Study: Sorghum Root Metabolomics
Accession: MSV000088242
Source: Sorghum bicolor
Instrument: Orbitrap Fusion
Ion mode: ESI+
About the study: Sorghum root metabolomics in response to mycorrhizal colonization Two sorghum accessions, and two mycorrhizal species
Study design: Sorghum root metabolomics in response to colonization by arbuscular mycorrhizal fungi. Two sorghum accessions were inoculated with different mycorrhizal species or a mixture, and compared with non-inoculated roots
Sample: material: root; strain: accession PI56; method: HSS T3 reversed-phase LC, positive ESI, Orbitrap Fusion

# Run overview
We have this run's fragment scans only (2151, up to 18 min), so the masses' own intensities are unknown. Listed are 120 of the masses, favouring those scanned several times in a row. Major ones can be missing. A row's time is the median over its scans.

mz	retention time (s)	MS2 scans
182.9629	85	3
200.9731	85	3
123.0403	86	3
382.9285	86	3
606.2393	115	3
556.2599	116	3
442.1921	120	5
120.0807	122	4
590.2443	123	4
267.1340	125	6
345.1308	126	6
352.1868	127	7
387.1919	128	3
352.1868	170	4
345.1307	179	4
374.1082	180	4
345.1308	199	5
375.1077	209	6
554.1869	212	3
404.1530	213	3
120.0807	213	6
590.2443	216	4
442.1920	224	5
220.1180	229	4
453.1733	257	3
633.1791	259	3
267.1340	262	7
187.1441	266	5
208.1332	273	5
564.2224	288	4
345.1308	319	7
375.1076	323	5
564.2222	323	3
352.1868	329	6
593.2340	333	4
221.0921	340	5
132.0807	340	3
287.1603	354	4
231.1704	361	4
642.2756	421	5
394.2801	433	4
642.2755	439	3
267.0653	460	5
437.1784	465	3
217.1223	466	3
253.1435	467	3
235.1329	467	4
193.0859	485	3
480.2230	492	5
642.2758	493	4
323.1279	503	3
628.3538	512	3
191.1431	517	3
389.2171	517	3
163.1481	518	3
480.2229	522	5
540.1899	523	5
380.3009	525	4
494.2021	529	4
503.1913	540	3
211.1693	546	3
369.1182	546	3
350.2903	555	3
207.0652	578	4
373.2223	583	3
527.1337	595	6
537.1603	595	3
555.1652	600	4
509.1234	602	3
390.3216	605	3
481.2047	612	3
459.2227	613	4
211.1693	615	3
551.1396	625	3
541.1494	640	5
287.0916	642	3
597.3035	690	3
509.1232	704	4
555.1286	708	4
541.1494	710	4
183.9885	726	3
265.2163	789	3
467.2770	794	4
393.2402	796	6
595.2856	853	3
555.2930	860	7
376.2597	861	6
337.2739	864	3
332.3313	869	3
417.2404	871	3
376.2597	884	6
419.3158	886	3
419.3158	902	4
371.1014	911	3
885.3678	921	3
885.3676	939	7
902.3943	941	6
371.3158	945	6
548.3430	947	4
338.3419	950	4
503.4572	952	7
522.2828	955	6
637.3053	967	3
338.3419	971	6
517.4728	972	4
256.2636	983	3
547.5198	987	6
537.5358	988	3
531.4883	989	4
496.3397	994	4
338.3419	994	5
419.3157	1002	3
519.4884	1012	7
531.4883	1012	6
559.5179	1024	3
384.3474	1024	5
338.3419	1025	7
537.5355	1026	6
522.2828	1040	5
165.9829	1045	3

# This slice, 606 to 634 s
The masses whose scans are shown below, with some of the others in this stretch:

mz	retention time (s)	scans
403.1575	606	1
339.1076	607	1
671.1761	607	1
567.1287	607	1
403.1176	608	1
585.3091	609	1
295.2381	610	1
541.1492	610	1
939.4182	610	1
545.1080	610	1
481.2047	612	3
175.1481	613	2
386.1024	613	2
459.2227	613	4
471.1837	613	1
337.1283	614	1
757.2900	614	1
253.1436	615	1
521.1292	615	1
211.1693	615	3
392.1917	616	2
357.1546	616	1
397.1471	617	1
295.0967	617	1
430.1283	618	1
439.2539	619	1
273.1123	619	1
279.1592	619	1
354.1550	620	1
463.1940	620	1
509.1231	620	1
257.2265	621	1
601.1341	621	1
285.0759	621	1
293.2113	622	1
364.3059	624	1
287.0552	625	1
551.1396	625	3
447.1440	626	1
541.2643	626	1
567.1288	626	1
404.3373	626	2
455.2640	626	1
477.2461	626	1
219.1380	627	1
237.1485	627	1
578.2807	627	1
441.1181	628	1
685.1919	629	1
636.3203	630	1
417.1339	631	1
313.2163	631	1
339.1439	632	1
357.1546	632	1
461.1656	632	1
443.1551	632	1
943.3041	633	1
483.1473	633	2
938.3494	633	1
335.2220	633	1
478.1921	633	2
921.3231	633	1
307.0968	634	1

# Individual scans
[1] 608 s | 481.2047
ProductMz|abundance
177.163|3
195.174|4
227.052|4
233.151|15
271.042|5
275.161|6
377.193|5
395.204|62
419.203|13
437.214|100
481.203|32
C22H34NaO10+; most likely C22H34O10 as [M+Na]+. No structure assigned. Confidence 0.97.
Annotated peaks: m/z 481.203 C22H34NaO10+ (precursor); m/z 437.214 C21H34NaO8+ (loss of CO2); m/z 419.203 C21H32NaO7+ (loss of CH2O3); m/z 395.204 C19H32NaO7+ (loss of C3H2O3); m/z 377.193 C19H30NaO6+; m/z 275.161 C15H24NaO3+; m/z 271.042 C9H12NaO8+; m/z 233.151 C13H22NaO2+; m/z 195.174 C13H23O+
Possible structures for C22H34O10 [M+Na]+ (probability): CC1=CC(=O)CC(C)(C)C1CCC(C)OC1OC(COC(=O)CC(=O)O)C(O)C(O)C1O, p=0.35; other, p=0.65

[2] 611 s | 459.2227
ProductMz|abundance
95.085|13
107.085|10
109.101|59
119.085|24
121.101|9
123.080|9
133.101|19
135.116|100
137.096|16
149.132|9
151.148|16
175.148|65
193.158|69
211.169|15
Elutes with scan 1, and the two masses fit one molecule, C22H34O10, as [M+Na]+ there and [M+H]+ here. Tentatively CC1=CC(=O)CC(C)(C)C1CCC(C)OC1OC(COC(=O)CC(=O)O)C(O)C(O)C1O or a related isomer (C22H34O10, [M+H]+). Confidence 0.69.
Annotated peaks: m/z 211.169 C13H23O2+; m/z 193.158 C13H21O+; m/z 175.148 C13H19+; m/z 151.148 C11H19+; m/z 149.132 C11H17+; m/z 137.096 C9H13O+; m/z 135.116 C10H15+; m/z 133.101 C10H13+; m/z 123.080 C8H11O+; m/z 121.101 C9H13+; m/z 119.085 C9H11+; m/z 109.101 C8H13+; m/z 107.085 C8H11+; m/z 95.085 C7H11+

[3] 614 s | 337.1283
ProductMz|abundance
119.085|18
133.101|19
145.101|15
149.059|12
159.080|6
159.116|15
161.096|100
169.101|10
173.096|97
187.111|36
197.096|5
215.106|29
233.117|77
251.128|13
C17H21O7+; most likely C17H20O7 as [M+H]+. No structure assigned. Confidence 0.96.
Annotated peaks: m/z 233.117 C14H17O3+; m/z 215.106 C14H15O2+; m/z 197.096 C14H13O+; m/z 187.111 C13H15O+; m/z 173.096 C12H13O+; m/z 169.101 C13H13+; m/z 161.096 C11H13O+; m/z 159.116 C12H15+; m/z 159.080 C11H11O+; m/z 149.059 C9H9O2+; m/z 145.101 C11H13+; m/z 133.101 C10H13+; m/z 119.085 C9H11+

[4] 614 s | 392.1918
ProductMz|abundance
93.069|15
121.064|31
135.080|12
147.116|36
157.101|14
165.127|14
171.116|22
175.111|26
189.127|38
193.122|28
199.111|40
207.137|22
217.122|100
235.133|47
[M+NH4]+ of C17H26O9; probably CC(CC=CCC(C)C(CC(=O)O)OC(=O)CC(=O)O)C(O)CC(=O)O or a near isomer. Confidence 0.73.
Annotated peaks: m/z 235.133 C14H19O3+; m/z 217.122 C14H17O2+; m/z 207.137 C13H19O2+; m/z 199.111 C14H15O+; m/z 193.122 C12H17O2+; m/z 189.127 C13H17O+; m/z 175.111 C12H15O+; m/z 171.116 C13H15+; m/z 165.127 C11H17O+; m/z 157.101 C12H13+; m/z 147.116 C11H15+; m/z 135.080 C9H11O+; m/z 121.064 C8H9O+; m/z 93.069 C7H9+

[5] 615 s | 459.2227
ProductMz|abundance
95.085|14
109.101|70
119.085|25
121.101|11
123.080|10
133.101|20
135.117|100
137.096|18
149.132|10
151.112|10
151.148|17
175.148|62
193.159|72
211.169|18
Comes out with scan 1, and the two masses fit one molecule, C22H34O10, as [M+Na]+ there and [M+H]+ here. Tentatively CC1=CC(=O)CC(C)(C)C1CCC(C)OC1OC(COC(=O)CC(=O)O)C(O)C(O)C1O or a related isomer (C22H34O10, [M+H]+). Confidence 0.69.
Annotated peaks: m/z 211.169 C13H23O2+; m/z 193.159 C13H21O+; m/z 175.148 C13H19+; m/z 151.148 C11H19+; m/z 151.112 C10H15O+; m/z 149.132 C11H17+; m/z 137.096 C9H13O+; m/z 135.117 C10H15+; m/z 133.101 C10H13+; m/z 123.080 C8H11O+; m/z 121.101 C9H13+; m/z 119.085 C9H11+; m/z 109.101 C8H13+; m/z 95.085 C7H11+

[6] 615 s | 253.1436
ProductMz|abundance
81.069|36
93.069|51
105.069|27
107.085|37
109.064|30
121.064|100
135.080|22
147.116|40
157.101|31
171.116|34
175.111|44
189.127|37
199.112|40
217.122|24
The ion is C14H21O4+. Confidence 1.00.
Annotated peaks: m/z 217.122 C14H17O2+ (loss of 2 H2O); m/z 199.112 C14H15O+ (loss of 3 H2O); m/z 189.127 C13H17O+ (loss of CH2O2 + H2O); m/z 175.111 C12H15O+ (loss of C2H6O3); m/z 171.116 C13H15+; m/z 157.101 C12H13+; m/z 147.116 C11H15+; m/z 135.080 C9H11O+; m/z 121.064 C8H9O+; m/z 109.064 C7H9O+; m/z 107.085 C8H11+; m/z 105.069 C8H9+; m/z 93.069 C7H9+; m/z 81.069 C6H9+

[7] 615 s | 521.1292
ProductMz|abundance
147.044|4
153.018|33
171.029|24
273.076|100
The ion is C24H25O13+. Confidence 1.00. Likely class: Flavonoids.
Annotated peaks: m/z 273.076 C15H13O5+; m/z 171.029 C7H7O5+; m/z 153.018 C7H5O4+

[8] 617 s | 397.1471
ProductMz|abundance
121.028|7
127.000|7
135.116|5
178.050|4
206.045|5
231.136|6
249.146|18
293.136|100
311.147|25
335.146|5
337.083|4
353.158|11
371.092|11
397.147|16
Appears at about the same time as scan 4, and together they fit one molecule, C17H26O9, as [M+NH4]+ there and [M+Na]+ here. The ion is then C17H26NaO9+.

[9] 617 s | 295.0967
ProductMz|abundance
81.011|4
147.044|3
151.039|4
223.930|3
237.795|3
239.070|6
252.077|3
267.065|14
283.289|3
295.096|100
Ion formula probably C18H15O4+. Confidence 0.80.
Annotated peaks: m/z 295.096 C18H15O4+ (precursor); m/z 267.065 C16H11O4+ (loss of C2H4); m/z 252.077 C16H12O3+•; m/z 239.070 C15H11O3+ (loss of C3H4O); m/z 151.039 C8H7O3+; m/z 147.044 C9H7O2+
Possible structures for C18H14O4 [M+H]+ (probability): 7-ethoxycarbonylanthracene-2-carboxylic acid, CCOC(=O)c1ccc2cc3ccc(C(=O)O)cc3cc2c1, p=0.11; 1-hydroxy-3-methoxy-2-prop-2-enylanthracene-9,10-dione, C=CCc1c(OC)cc2c(c1O)C(=O)c1ccccc1C2=O, p=0.04; other, p=0.85

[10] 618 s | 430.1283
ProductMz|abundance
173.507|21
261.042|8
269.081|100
Ion formula probably C25H20NO6+. Confidence 0.54.
Annotated peaks: m/z 269.081 C16H13O4+

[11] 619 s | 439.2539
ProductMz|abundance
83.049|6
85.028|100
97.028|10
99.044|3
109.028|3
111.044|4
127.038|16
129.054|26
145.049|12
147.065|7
C20H39O10+; most likely C20H38O10 as [M+H]+. No structure assigned. Confidence 0.97.
Annotated peaks: m/z 147.065 C6H11O4+; m/z 145.049 C6H9O4+; m/z 129.054 C6H9O3+; m/z 127.038 C6H7O3+; m/z 111.044 C6H7O2+; m/z 97.028 C5H5O2+; m/z 85.028 C4H5O2+; m/z 83.049 C5H7O+
Possible structures for C20H38O10 [M+H]+ (probability): CCCCCCCCOC1OC(CO)C(O)C(O)C1OC1OC(C)C(O)C(O)C1O, p=0.11; CCCCCCCCOC1OC(CO)C(OC2OC(C)C(O)C(O)C2O)C(O)C1O, p=0.04; CCCCCCCCOC1OC(COC2OC(C)C(O)C(O)C2O)C(O)C(O)C1O, p=0.04; CCCCCCCCOC1OC(CO)C(O)C(OC2OC(C)C(O)C(O)C2O)C1O, p=0.03; other, p=0.78

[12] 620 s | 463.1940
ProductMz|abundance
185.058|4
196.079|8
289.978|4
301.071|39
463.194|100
Ion formula probably C22H32NaO9+. This ion alone may not settle the call.

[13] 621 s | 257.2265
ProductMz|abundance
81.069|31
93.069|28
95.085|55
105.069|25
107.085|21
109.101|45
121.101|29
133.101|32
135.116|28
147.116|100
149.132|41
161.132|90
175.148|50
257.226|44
The ion is C19H29+. Confidence 1.00.
Annotated peaks: m/z 257.226 C19H29+ (precursor); m/z 175.148 C13H19+ (loss of C6H10); m/z 161.132 C12H17+ (loss of C7H12); m/z 149.132 C11H17+; m/z 147.116 C11H15+; m/z 135.116 C10H15+; m/z 133.101 C10H13+; m/z 121.101 C9H13+; m/z 109.101 C8H13+; m/z 107.085 C8H11+; m/z 105.069 C8H9+; m/z 95.085 C7H11+; m/z 93.069 C7H9+; m/z 81.069 C6H9+
Possible structures (probability): Androstane-3,17-diol, CC12CCC3C(CCC4CC(O)CCC43C)C1CCC2O as [M+H-2H2O]+, p=0.17; CC12CCCC1C1CC=C3CC(O)CCC3(C)C1CC2 as [M+H-H2O]+, p=0.09; CC12CCCC=C1CCC1C2CCC2(C)C(O)CCC12 as [M+H-H2O]+, p=0.09; other, p=0.65

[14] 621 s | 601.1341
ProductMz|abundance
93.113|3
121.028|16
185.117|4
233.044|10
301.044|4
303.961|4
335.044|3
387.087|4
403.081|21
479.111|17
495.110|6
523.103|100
Ion formula probably C32H25O12+.

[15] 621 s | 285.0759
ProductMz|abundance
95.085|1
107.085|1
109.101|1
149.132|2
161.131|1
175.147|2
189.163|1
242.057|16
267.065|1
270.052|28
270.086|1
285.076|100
Tentatively Acacetin, COc1ccc(-c2cc(=O)c3c(O)cc(O)cc3o2)cc1 or a related isomer (C16H12O5, [M+H]+). Confidence 0.52.
Annotated peaks: m/z 285.076 C16H13O5+ (precursor); m/z 270.052 C15H10O5+•; m/z 242.057 C14H10O4+•
Possible structures for C16H12O5 [M+H]+ (probability): Acacetin, COc1ccc(-c2cc(=O)c3c(O)cc(O)cc3o2)cc1, p=0.20; Genkwanin, COc1cc(O)c2c(=O)cc(-c3ccc(O)cc3)oc2c1, p=0.08; other, p=0.72

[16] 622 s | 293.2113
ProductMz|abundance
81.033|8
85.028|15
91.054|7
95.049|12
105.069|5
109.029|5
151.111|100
The ion is C18H29O3+. Confidence 0.98.
Annotated peaks: m/z 151.111 C10H15O+; m/z 105.069 C8H9+; m/z 95.049 C6H7O+; m/z 91.054 C7H7+; m/z 85.028 C4H5O2+; m/z 81.033 C5H5O+

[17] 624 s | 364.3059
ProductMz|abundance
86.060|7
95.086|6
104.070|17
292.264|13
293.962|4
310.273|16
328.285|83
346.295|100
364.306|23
C19H42NO5+; most likely C19H41NO5 as [M+H]+. No structure assigned.

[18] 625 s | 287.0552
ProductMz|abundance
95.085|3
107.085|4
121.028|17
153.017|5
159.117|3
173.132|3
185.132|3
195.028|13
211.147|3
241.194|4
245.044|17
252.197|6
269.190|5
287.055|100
The ion is C15H11O6+.

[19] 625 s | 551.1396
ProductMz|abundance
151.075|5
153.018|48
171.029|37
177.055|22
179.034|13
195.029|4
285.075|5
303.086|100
C25H27O14+; most likely C25H26O14 as [M+H]+. No structure assigned. Confidence 0.99.
Annotated peaks: m/z 303.086 C16H15O6+; m/z 285.075 C16H13O5+; m/z 179.034 C9H7O4+; m/z 177.055 C10H9O3+; m/z 171.029 C7H7O5+; m/z 153.018 C7H5O4+; m/z 151.075 C9H11O2+
Possible structures for C25H26O14 [M+H]+ (probability): COc1ccc(C2CC(=O)c3c(O)cc(OC4OC(COC(=O)CC(=O)O)C(O)C(O)C4O)cc3O2)cc1O (in silico), p=0.19; other, p=0.81

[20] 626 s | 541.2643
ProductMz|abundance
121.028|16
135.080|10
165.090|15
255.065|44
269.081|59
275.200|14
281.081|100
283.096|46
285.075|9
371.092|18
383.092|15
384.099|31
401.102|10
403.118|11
The ion is C27H41O11+. A better scan would help confirm this. Confidence 0.93.
Annotated peaks: m/z 285.075 C16H13O5+; m/z 283.096 C17H15O4+; m/z 275.200 C18H27O2+; m/z 269.081 C16H13O4+; m/z 255.065 C15H11O4+; m/z 165.090 C10H13O2+; m/z 135.080 C9H11O+; m/z 121.028 C7H5O2+

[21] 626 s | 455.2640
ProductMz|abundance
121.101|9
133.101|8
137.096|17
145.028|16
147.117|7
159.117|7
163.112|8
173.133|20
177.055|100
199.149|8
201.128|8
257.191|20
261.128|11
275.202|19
Ion formula probably C24H39O8+. Confidence 0.78.
Annotated peaks: m/z 177.055 C10H9O3+; m/z 173.133 C13H17+; m/z 163.112 C11H15O+; m/z 159.117 C12H15+; m/z 147.117 C11H15+; m/z 145.028 C9H5O2+; m/z 137.096 C9H13O+; m/z 133.101 C10H13+; m/z 121.101 C9H13+

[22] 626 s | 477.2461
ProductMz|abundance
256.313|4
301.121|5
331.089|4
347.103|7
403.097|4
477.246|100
Ion formula probably C24H38NaO8+. This ion alone may not settle the call.

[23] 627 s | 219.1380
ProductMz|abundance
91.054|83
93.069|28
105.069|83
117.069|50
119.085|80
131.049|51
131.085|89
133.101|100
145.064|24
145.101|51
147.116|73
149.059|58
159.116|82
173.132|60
The ion is C14H19O2+. Confidence 1.00.
Annotated peaks: m/z 173.132 C13H17+ (loss of CH2O2); m/z 159.116 C12H15+ (loss of C2H4O2); m/z 149.059 C9H9O2+ (loss of C5H10); m/z 147.116 C11H15+ (loss of C3H4O2); m/z 145.101 C11H13+ (loss of C3H6O2); m/z 145.064 C10H9O+ (loss of C4H10O); m/z 133.101 C10H13+ (loss of C4H6O2); m/z 131.085 C10H11+ (loss of C4H8O2); m/z 131.049 C9H7O+ (loss of C5H12O); m/z 119.085 C9H11+; m/z 117.069 C9H9+; m/z 105.069 C8H9+; m/z 93.069 C7H9+; m/z 91.054 C7H7+

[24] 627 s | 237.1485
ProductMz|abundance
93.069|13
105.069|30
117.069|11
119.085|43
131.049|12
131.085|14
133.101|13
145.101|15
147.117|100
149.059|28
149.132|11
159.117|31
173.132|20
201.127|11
The ion is C14H21O3+. Confidence 1.00.
Annotated peaks: m/z 201.127 C14H17O+ (loss of 2 H2O); m/z 173.132 C13H17+ (loss of CH2O2 + H2O); m/z 159.117 C12H15+ (loss of C2H6O3); m/z 149.132 C11H17+ (loss of C3H4O3); m/z 149.059 C9H9O2+ (loss of C5H12O); m/z 147.117 C11H15+ (loss of C3H6O3); m/z 145.101 C11H13+ (loss of C3H8O3); m/z 133.101 C10H13+; m/z 131.085 C10H11+; m/z 119.085 C9H11+; m/z 117.069 C9H9+; m/z 105.069 C8H9+; m/z 93.069 C7H9+

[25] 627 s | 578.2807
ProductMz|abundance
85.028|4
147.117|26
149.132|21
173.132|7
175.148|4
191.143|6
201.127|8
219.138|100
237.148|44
C26H44NO13+; most likely C26H40O13 as [M+NH4]+. No structure assigned. Confidence 0.99.
Annotated peaks: m/z 237.148 C14H21O3+; m/z 219.138 C14H19O2+; m/z 201.127 C14H17O+; m/z 191.143 C13H19O+; m/z 173.132 C13H17+; m/z 149.132 C11H17+; m/z 147.117 C11H15+

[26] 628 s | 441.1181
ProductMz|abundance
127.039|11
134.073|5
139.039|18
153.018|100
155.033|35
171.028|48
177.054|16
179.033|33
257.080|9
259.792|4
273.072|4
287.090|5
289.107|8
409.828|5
C23H21O9+; most likely C23H20O9 as [M+H]+. No structure assigned. Confidence 0.87.
Annotated peaks: m/z 287.090 C16H15O5+; m/z 257.080 C15H13O4+; m/z 179.033 C9H7O4+; m/z 177.054 C10H9O3+; m/z 171.028 C7H7O5+; m/z 155.033 C7H7O4+; m/z 153.018 C7H5O4+; m/z 139.039 C7H7O3+; m/z 127.039 C6H7O3+

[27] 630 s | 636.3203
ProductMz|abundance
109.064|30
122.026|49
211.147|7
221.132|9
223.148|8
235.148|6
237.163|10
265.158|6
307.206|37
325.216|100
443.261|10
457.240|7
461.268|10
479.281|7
C33H50NO9S+; most likely C33H49NO9S as [M+H]+. No structure assigned.

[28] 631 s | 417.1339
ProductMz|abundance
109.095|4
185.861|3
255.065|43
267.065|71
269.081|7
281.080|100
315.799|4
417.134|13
Ranked ion formulas (unconfirmed): C25H21O6+ 0.47.

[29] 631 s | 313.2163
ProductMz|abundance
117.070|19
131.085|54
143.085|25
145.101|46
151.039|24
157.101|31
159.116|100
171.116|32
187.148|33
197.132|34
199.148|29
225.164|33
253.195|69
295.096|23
The ion is C21H29O2+. Confidence 1.00.
Annotated peaks: m/z 253.195 C19H25+ (loss of C2H4O2); m/z 225.164 C17H21+ (loss of C4H8O2); m/z 199.148 C15H19+; m/z 197.132 C15H17+; m/z 187.148 C14H19+; m/z 171.116 C13H15+; m/z 159.116 C12H15+; m/z 157.101 C12H13+; m/z 145.101 C11H13+; m/z 143.085 C11H11+; m/z 131.085 C10H11+; m/z 117.070 C9H9+

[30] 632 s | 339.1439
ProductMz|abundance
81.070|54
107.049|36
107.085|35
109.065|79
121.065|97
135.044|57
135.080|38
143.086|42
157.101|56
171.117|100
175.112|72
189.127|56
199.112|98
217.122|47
C17H23O7+; most likely C17H22O7 as [M+H]+. No structure assigned. Confidence 0.85.
Annotated peaks: m/z 217.122 C14H17O2+; m/z 199.112 C14H15O+; m/z 189.127 C13H17O+; m/z 175.112 C12H15O+; m/z 171.117 C13H15+; m/z 157.101 C12H13+; m/z 143.086 C11H11+; m/z 135.080 C9H11O+; m/z 135.044 C8H7O2+; m/z 121.065 C8H9O+; m/z 109.065 C7H9O+; m/z 107.085 C8H11+; m/z 107.049 C7H7O+; m/z 81.070 C6H9+

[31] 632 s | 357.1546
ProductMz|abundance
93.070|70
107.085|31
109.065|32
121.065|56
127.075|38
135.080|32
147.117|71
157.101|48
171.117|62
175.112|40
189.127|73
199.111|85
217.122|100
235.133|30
C17H25O8+; most likely C17H24O8 as [M+H]+. No structure assigned. Confidence 0.81.
Annotated peaks: m/z 235.133 C14H19O3+; m/z 217.122 C14H17O2+; m/z 199.111 C14H15O+; m/z 189.127 C13H17O+; m/z 175.112 C12H15O+; m/z 171.117 C13H15+; m/z 157.101 C12H13+; m/z 147.117 C11H15+; m/z 135.080 C9H11O+; m/z 127.075 C7H11O2+; m/z 121.065 C8H9O+; m/z 109.065 C7H9O+; m/z 107.085 C8H11+; m/z 93.070 C7H9+

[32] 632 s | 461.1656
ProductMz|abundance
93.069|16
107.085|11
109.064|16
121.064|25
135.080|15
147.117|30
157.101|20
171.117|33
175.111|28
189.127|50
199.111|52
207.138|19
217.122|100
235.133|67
C20H29O12+; most likely C20H28O12 as [M+H]+. No structure assigned. This ion alone may not settle the call. Confidence 0.91.
Annotated peaks: m/z 235.133 C14H19O3+; m/z 217.122 C14H17O2+; m/z 207.138 C13H19O2+; m/z 199.111 C14H15O+; m/z 189.127 C13H17O+; m/z 175.111 C12H15O+; m/z 171.117 C13H15+; m/z 157.101 C12H13+; m/z 147.117 C11H15+; m/z 135.080 C9H11O+; m/z 121.064 C8H9O+; m/z 109.064 C7H9O+; m/z 107.085 C8H11+; m/z 93.069 C7H9+

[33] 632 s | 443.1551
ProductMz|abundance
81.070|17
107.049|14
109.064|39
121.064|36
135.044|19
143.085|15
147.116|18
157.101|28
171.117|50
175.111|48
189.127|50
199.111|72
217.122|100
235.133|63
Comes out with scan 32, and the two masses fit one molecule, C20H28O12, as [M+H]+ there and [M+H-H2O]+ here. From this scan alone: Low-mass fragments fit 171.117 C13H15+, 157.101 C12H13+, 147.116 C11H15+, 143.085 C11H11+, 121.064 C8H9O+, 109.064 C7H9O+, 107.049 C7H7O+, 81.070 C6H9+.

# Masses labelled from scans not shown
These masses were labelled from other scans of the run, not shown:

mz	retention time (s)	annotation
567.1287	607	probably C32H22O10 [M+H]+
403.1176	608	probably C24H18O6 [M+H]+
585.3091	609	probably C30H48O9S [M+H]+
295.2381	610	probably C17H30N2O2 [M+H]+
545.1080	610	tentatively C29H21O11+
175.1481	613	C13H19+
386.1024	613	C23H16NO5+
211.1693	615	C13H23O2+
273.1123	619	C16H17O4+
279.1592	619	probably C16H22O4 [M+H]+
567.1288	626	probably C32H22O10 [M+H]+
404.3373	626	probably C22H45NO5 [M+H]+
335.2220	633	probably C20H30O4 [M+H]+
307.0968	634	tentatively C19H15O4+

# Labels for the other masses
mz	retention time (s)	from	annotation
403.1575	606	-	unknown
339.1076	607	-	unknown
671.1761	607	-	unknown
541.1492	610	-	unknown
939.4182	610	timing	probably [2M+Na]+ of the molecule that gives 459.2227 (C22H34O10)
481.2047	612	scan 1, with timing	probably [M+Na]+ of the molecule that gives 459.2227 (C22H34O10)
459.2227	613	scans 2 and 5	tentatively CC1=CC(=O)CC(C)(C)C1CCC(C)OC1OC(COC(=O)CC(=O)O)C(O)C(O)C1O or an isomer, C22H34O10 [M+H]+
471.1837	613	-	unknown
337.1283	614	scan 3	probably C17H20O7 [M+H]+
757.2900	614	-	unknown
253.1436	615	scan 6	C14H21O4+
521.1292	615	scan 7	C24H25O13+
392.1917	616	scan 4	likely CC(CC=CCC(C)C(CC(=O)O)OC(=O)CC(=O)O)C(O)CC(=O)O or an isomer, C17H26O9 [M+NH4]+
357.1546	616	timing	probably [M+H-H2O]+ of the molecule that gives 392.1917 (C17H26O9)
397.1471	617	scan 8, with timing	probably [M+Na]+ of the molecule that gives 392.1917 (C17H26O9)
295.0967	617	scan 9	tentatively C18H15O4+
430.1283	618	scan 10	tentatively C25H20NO6+
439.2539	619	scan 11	probably C20H38O10 [M+H]+
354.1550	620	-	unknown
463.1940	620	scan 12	tentatively C22H32NaO9+
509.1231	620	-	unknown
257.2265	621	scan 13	C19H29+
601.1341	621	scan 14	tentatively C32H25O12+
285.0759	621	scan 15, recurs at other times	tentatively Acacetin or an isomer, C16H12O5 [M+H]+ (perhaps background, or a peak's tail)
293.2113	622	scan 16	C18H29O3+
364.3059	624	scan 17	probably C19H41NO5 [M+H]+
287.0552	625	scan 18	probably C15H11O6+
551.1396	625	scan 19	probably C25H26O14 [M+H]+
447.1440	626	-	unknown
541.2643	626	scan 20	probably C27H41O11+
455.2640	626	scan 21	tentatively C24H39O8+
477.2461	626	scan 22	tentatively C24H38NaO8+
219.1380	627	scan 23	C14H19O2+
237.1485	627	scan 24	C14H21O3+
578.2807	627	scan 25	probably C26H40O13 [M+NH4]+
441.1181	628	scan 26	probably C23H20O9 [M+H]+
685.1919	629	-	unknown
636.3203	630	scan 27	probably C33H49NO9S [M+H]+
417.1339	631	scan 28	unknown
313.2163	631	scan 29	C21H29O2+
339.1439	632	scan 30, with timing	probably [M+H-H2O]+ of the molecule that gives 357.1546 (C17H24O8)
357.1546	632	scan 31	probably C17H24O8 [M+H]+
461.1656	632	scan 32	probably C20H28O12 [M+H]+
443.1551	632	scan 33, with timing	probably [M+H-H2O]+ of the molecule that gives 461.1656 (C20H28O12)
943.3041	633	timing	probably [2M+Na]+ of the molecule that gives 461.1656 (C20H28O12)
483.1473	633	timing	probably [M+Na]+ of the molecule that gives 461.1656 (C20H28O12)
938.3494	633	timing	probably [2M+NH4]+ of the molecule that gives 461.1656 (C20H28O12)
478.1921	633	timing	probably [M+NH4]+ of the molecule that gives 461.1656 (C20H28O12)
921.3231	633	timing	probably [2M+H]+ of the molecule that gives 461.1656 (C20H28O12)

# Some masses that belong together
- At 613 s, 3 masses probably come from one molecule, tentatively CC1=CC(=O)CC(C)(C)C1CCC(C)OC1OC(COC(=O)CC(=O)O)C(O)C(O)C1O or an isomer (C22H34O10): 459.2227 [M+H]+, 481.2047 [M+Na]+ and 939.4182 [2M+Na]+.
- At 616 s, 3 masses probably come from one molecule, likely CC(CC=CCC(C)C(CC(=O)O)OC(=O)CC(=O)O)C(O)CC(=O)O or an isomer (C17H26O9): 392.1917 [M+NH4]+, 397.1471 [M+Na]+ and 357.1546 [M+H-H2O]+.
- At 632 s, 2 masses probably come from one molecule, C17H24O8: 357.1546 [M+H]+ and 339.1439 [M+H-H2O]+.
- At 632 s, 7 masses probably come from one molecule, C20H28O12: 461.1656 [M+H]+, 483.1473 [M+Na]+, 478.1921 [M+NH4]+, 443.1551 [M+H-H2O]+, 921.3231 [2M+H]+, 943.3041 [2M+Na]+ and 938.3494 [2M+NH4]+.